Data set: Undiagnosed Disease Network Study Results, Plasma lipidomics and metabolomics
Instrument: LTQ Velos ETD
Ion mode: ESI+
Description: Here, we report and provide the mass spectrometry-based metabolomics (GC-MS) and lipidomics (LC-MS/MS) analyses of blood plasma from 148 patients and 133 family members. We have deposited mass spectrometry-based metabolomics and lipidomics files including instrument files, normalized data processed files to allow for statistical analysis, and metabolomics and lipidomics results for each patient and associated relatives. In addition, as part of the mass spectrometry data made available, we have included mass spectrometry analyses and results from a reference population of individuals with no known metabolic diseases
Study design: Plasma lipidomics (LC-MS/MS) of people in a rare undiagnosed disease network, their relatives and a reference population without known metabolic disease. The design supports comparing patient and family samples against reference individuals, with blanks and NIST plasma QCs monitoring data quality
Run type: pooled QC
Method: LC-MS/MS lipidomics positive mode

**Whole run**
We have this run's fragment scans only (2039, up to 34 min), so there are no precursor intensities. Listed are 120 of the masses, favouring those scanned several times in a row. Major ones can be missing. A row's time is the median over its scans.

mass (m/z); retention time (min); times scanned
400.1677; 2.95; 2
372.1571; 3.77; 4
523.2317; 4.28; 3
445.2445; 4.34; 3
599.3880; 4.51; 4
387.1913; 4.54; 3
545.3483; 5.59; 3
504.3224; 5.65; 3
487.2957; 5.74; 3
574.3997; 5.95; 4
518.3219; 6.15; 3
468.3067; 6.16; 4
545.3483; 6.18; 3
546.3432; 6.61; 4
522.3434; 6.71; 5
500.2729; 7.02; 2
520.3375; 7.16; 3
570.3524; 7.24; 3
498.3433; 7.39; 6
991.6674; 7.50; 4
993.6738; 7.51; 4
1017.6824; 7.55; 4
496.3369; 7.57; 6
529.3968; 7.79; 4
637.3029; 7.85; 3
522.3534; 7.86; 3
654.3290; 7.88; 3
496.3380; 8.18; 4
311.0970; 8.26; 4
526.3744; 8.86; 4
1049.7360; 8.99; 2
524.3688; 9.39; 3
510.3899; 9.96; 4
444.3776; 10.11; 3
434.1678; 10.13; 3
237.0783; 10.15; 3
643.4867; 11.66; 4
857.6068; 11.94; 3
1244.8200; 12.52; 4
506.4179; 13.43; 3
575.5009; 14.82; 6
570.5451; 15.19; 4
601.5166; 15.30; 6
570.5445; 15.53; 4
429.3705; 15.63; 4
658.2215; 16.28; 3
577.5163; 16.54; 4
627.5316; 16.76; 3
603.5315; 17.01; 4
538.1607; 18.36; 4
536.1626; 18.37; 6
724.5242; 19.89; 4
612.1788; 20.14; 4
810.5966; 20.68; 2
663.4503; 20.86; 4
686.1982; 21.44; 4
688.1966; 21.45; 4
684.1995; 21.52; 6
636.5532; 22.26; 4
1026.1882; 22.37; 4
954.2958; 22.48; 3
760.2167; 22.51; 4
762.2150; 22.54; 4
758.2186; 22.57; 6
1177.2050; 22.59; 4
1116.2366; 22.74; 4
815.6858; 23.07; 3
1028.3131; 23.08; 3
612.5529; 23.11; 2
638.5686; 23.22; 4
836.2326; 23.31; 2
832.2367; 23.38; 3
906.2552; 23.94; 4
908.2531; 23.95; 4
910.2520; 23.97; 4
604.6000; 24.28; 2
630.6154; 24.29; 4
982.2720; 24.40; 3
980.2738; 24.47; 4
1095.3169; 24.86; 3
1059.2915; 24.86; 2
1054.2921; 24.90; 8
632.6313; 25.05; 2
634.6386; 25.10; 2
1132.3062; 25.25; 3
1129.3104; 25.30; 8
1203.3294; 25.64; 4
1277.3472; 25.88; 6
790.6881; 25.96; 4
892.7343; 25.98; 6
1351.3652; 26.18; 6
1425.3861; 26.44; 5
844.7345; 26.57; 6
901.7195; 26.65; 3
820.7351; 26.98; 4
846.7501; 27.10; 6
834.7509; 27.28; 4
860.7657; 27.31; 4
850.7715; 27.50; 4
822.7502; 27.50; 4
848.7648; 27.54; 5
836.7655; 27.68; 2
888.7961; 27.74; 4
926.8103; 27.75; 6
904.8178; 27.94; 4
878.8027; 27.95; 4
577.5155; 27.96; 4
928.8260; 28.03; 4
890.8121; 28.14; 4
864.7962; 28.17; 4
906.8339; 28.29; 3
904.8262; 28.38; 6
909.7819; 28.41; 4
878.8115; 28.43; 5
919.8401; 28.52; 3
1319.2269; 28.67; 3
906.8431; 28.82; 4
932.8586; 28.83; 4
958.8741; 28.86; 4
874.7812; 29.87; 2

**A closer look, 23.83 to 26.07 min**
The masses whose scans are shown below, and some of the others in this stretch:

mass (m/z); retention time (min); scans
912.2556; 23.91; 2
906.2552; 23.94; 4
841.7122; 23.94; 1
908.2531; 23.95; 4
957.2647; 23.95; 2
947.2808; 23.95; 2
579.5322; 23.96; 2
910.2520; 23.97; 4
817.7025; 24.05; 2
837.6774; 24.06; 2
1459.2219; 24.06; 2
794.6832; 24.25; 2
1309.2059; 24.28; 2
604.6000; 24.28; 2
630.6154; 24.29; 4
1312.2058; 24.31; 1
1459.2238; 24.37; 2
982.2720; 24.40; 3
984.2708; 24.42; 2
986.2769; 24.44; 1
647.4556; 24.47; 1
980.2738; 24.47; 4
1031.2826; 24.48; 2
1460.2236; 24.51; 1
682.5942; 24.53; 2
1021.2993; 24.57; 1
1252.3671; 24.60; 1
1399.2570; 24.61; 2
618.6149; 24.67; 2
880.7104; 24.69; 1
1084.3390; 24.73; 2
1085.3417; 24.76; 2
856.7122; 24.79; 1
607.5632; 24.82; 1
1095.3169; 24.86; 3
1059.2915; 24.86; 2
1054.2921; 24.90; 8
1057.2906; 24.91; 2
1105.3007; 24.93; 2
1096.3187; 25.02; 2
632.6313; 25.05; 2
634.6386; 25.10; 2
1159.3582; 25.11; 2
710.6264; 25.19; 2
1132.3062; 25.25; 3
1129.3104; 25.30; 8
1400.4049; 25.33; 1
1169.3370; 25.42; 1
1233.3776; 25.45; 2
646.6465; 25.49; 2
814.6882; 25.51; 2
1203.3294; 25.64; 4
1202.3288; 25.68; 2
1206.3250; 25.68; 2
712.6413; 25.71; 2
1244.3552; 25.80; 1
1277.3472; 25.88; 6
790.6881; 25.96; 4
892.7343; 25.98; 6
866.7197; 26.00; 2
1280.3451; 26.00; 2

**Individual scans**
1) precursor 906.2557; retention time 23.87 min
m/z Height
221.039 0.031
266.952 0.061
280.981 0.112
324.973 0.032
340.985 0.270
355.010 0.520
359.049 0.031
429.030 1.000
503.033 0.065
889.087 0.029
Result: Reads as siloxane background ion. This scan alone may not settle the call.

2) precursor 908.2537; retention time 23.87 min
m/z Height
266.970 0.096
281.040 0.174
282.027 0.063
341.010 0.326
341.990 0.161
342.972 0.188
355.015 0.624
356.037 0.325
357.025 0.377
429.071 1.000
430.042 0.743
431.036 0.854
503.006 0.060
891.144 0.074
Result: Reads as siloxane background ion. This scan alone may not settle the call.

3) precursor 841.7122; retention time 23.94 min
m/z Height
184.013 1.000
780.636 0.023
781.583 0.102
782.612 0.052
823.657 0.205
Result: Likely the lipid SM 44:2;O2 (C49H97N2O6P, [M+H]+). This scan alone may not settle the call.

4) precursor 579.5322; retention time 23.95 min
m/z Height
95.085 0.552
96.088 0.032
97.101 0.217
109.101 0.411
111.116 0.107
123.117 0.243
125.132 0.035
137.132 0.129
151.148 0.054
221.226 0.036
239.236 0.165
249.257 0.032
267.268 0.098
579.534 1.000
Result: Ion formula probably C37H71O4+.
Peak assignments: m/z 95.085 C7H11+ | m/z 97.101 C7H13+ | m/z 109.101 C8H13+ | m/z 111.116 C8H15+ | m/z 123.117 C9H15+ | m/z 125.132 C9H17+ | m/z 137.132 C10H17+ | m/z 151.148 C11H19+ | m/z 221.226 C16H29+ | m/z 239.236 C16H31O+ | m/z 249.257 C18H33+ | m/z 267.268 C18H35O+ | m/z 579.534 precursor

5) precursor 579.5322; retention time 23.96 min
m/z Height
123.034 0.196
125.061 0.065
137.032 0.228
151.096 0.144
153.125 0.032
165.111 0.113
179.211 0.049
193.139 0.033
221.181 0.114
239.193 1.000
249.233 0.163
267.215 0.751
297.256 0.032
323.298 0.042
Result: The ion is C37H71O4+. This scan alone may not settle the call.

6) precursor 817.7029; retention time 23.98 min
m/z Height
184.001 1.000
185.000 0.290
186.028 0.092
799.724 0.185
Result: A weak lead: SM 42:1;O2, C47H95N2O6P, [M+H]+. The selected precursor is its M+2 isotope peak.

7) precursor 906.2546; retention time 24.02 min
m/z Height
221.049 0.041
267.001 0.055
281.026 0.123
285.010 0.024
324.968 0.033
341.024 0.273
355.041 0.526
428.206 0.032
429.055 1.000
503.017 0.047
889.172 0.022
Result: Reads as siloxane background ion. This scan alone may not settle the call.

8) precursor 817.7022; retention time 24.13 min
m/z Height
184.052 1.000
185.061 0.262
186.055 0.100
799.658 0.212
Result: A weak lead: SM 42:1;O2, C47H95N2O6P, [M+H]+. The selected precursor is its M+2 isotope peak.

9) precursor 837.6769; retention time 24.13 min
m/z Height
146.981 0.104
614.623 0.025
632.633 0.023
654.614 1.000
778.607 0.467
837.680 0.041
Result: Likely the lipid SM 42:1;O2 (C47H95N2O6P, [M+Na]+).
Peak assignments: m/z 146.981 C2H5NaO4P+ | m/z 778.607 C44H86NNaO6P+ (loss of C3H9N) | m/z 837.680 precursor

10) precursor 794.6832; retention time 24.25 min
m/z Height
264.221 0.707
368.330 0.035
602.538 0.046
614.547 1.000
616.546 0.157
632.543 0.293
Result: C48H92NO7+; most likely C48H93NO8 as [M+H-H2O]+. No structure assigned. Likely class: Sphingolipids. This scan alone may not settle the call.
Peak assignments: m/z 632.543 C36H74NO7+ (loss of C12H18)

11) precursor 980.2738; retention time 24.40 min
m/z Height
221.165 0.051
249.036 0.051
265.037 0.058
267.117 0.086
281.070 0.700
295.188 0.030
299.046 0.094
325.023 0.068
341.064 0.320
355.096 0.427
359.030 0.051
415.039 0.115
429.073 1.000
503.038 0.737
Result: Reads as siloxane background ion. This scan alone may not settle the call.

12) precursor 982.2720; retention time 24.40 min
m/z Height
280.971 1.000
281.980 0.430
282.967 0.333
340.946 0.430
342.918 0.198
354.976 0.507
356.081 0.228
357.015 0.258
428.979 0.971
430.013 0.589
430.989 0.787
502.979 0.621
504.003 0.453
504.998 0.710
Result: Reads as siloxane background ion. This scan alone may not settle the call.

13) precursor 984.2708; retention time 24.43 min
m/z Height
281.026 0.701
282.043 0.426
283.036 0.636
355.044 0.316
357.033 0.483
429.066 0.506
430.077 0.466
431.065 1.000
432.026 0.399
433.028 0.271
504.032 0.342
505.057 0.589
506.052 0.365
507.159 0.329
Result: Reads as siloxane background ion. This scan alone may not settle the call.

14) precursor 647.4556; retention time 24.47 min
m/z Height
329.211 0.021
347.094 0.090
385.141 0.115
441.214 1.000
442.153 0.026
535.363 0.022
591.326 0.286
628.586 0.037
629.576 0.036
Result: The ion is C42H64O3P+. This scan alone may not settle the call.

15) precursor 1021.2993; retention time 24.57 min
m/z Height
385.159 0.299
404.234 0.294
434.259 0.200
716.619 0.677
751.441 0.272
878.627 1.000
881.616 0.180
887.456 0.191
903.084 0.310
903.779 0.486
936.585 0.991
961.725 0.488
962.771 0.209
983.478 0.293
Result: Ion formula probably C47H54N2NaO22+. This ion alone may not settle the call. Much of the strong signal is not assigned to this ion.

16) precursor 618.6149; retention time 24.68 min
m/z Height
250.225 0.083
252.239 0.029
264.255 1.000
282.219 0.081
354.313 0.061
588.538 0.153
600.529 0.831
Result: The ion is C41H80NO2+. This scan alone may not settle the call. Much of the strong signal is not assigned to this ion.

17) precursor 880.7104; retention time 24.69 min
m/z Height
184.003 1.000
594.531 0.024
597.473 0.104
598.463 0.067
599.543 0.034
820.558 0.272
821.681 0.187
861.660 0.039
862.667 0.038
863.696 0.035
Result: Likely the lipid PC O-44:4 (C52H98NO7P, [M+H]+). This scan alone may not settle the call.

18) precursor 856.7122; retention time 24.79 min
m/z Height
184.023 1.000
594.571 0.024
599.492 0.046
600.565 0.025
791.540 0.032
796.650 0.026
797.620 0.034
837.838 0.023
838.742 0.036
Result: Ion formula probably C50H99NO7P+. This scan alone may not settle the call.

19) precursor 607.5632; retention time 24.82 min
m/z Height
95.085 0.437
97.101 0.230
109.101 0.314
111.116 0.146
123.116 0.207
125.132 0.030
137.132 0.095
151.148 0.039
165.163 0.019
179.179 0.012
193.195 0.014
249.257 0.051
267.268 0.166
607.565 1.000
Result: The ion is C39H75O4+. Likely class: Glycerolipids.
Peak assignments: m/z 95.085 C7H11+ | m/z 97.101 C7H13+ | m/z 109.101 C8H13+ | m/z 111.116 C8H15+ | m/z 123.116 C9H15+ | m/z 125.132 C9H17+ | m/z 137.132 C10H17+ | m/z 151.148 C11H19+ | m/z 165.163 C12H21+ | m/z 249.257 C18H33+ | m/z 267.268 C18H35O+ | m/z 607.565 precursor

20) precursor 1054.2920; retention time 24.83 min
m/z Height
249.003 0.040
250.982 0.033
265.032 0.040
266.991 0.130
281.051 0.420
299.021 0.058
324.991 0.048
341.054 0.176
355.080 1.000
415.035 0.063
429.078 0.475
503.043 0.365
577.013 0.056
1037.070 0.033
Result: Reads as siloxane background ion. This scan alone may not settle the call.

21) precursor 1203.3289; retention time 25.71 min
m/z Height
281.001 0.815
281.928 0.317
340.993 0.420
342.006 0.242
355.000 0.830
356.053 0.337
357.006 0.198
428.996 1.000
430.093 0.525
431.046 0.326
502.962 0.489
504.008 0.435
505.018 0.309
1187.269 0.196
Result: Reads as siloxane background ion. This scan alone may not settle the call.

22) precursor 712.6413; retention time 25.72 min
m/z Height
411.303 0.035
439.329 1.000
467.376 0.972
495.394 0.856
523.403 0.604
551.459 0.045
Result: The ion is C43H86NO6+. This scan alone may not settle the call. Much of the strong signal is not assigned to this ion.

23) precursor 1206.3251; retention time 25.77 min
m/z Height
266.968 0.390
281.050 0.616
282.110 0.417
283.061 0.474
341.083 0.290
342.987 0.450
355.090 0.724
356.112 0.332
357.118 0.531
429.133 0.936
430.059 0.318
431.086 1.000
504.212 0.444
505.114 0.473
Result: Reads as siloxane background ion. This scan alone may not settle the call.

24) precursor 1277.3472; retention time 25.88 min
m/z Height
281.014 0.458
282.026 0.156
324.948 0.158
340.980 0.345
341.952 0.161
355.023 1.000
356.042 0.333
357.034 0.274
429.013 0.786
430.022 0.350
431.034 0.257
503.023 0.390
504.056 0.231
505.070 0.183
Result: Reads as siloxane background ion. This scan alone may not settle the call.

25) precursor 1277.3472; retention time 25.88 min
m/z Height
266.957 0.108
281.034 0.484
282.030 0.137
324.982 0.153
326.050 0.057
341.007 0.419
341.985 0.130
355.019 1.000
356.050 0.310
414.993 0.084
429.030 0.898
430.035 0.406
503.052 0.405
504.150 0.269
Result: Reads as siloxane background ion. This scan alone may not settle the call.

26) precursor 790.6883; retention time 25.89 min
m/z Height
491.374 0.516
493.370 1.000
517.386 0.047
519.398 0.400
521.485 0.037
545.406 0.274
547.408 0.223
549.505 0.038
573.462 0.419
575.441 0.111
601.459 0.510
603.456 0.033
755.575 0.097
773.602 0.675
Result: Ion formula probably C49H92NO6+. Much of the strong signal is not assigned to this ion.

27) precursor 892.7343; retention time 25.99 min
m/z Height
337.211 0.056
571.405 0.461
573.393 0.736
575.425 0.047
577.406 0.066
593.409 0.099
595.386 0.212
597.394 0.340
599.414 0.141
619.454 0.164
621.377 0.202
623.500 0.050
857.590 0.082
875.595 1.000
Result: Ion formula probably C57H98NO6+. This scan alone may not settle the call. Much of the strong signal is not assigned to this ion.

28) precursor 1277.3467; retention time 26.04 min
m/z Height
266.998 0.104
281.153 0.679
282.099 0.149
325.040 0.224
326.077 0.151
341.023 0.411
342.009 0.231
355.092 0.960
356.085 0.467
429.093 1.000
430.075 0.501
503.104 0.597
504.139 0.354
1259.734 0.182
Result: Reads as siloxane background ion. This scan alone may not settle the call.

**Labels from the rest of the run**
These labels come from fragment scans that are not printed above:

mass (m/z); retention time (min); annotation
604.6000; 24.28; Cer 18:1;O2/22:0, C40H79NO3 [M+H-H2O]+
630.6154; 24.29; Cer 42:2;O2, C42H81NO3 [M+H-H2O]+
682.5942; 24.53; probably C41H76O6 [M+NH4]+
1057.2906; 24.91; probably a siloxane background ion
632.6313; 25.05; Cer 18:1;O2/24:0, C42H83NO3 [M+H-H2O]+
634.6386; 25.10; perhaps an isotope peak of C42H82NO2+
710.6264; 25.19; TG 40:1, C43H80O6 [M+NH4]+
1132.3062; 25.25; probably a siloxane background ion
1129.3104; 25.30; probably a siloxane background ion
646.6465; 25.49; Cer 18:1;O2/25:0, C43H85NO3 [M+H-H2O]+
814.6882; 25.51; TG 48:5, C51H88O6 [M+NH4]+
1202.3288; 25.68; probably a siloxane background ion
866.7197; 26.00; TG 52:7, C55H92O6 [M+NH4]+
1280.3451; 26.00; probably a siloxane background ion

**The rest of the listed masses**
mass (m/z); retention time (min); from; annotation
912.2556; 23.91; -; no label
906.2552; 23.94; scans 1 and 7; probably a siloxane background ion
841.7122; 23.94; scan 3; likely SM 44:2;O2, C49H97N2O6P [M+H]+
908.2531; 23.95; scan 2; probably a siloxane background ion
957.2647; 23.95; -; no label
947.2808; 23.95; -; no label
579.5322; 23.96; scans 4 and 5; tentatively C37H71O4+
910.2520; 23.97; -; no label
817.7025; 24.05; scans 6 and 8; perhaps an isotope peak of C47H96N2O6P+
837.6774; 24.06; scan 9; likely SM 42:1;O2, C47H95N2O6P [M+Na]+
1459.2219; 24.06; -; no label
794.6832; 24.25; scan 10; probably C48H93NO8 [M+H-H2O]+
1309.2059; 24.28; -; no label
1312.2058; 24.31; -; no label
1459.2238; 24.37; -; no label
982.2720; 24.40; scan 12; probably a siloxane background ion
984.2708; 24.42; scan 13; probably a siloxane background ion
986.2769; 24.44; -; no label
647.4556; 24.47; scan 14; probably C42H64O3P+
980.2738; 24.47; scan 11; probably a siloxane background ion
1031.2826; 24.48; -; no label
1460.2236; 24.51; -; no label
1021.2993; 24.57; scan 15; tentatively C47H54N2NaO22+ (the spectrum may be mixed)
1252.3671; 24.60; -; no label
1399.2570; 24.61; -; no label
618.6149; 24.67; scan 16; probably C41H80NO2+ (the spectrum may be mixed)
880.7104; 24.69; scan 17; likely PC O-44:4, C52H98NO7P [M+H]+
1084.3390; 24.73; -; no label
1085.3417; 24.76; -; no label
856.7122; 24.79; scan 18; tentatively C50H99NO7P+
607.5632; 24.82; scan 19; C39H75O4+
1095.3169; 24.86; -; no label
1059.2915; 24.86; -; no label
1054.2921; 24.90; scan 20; probably a siloxane background ion
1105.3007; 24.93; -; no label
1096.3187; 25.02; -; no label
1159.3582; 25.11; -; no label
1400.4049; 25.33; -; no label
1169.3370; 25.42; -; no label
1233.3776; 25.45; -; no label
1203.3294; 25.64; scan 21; probably a siloxane background ion
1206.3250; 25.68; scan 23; probably a siloxane background ion
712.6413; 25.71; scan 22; probably C43H86NO6+ (the spectrum may be mixed)
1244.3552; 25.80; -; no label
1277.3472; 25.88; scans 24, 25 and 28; probably a siloxane background ion
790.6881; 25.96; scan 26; tentatively C49H92NO6+ (the spectrum may be mixed)
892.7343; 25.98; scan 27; tentatively C57H98NO6+ (the spectrum may be mixed)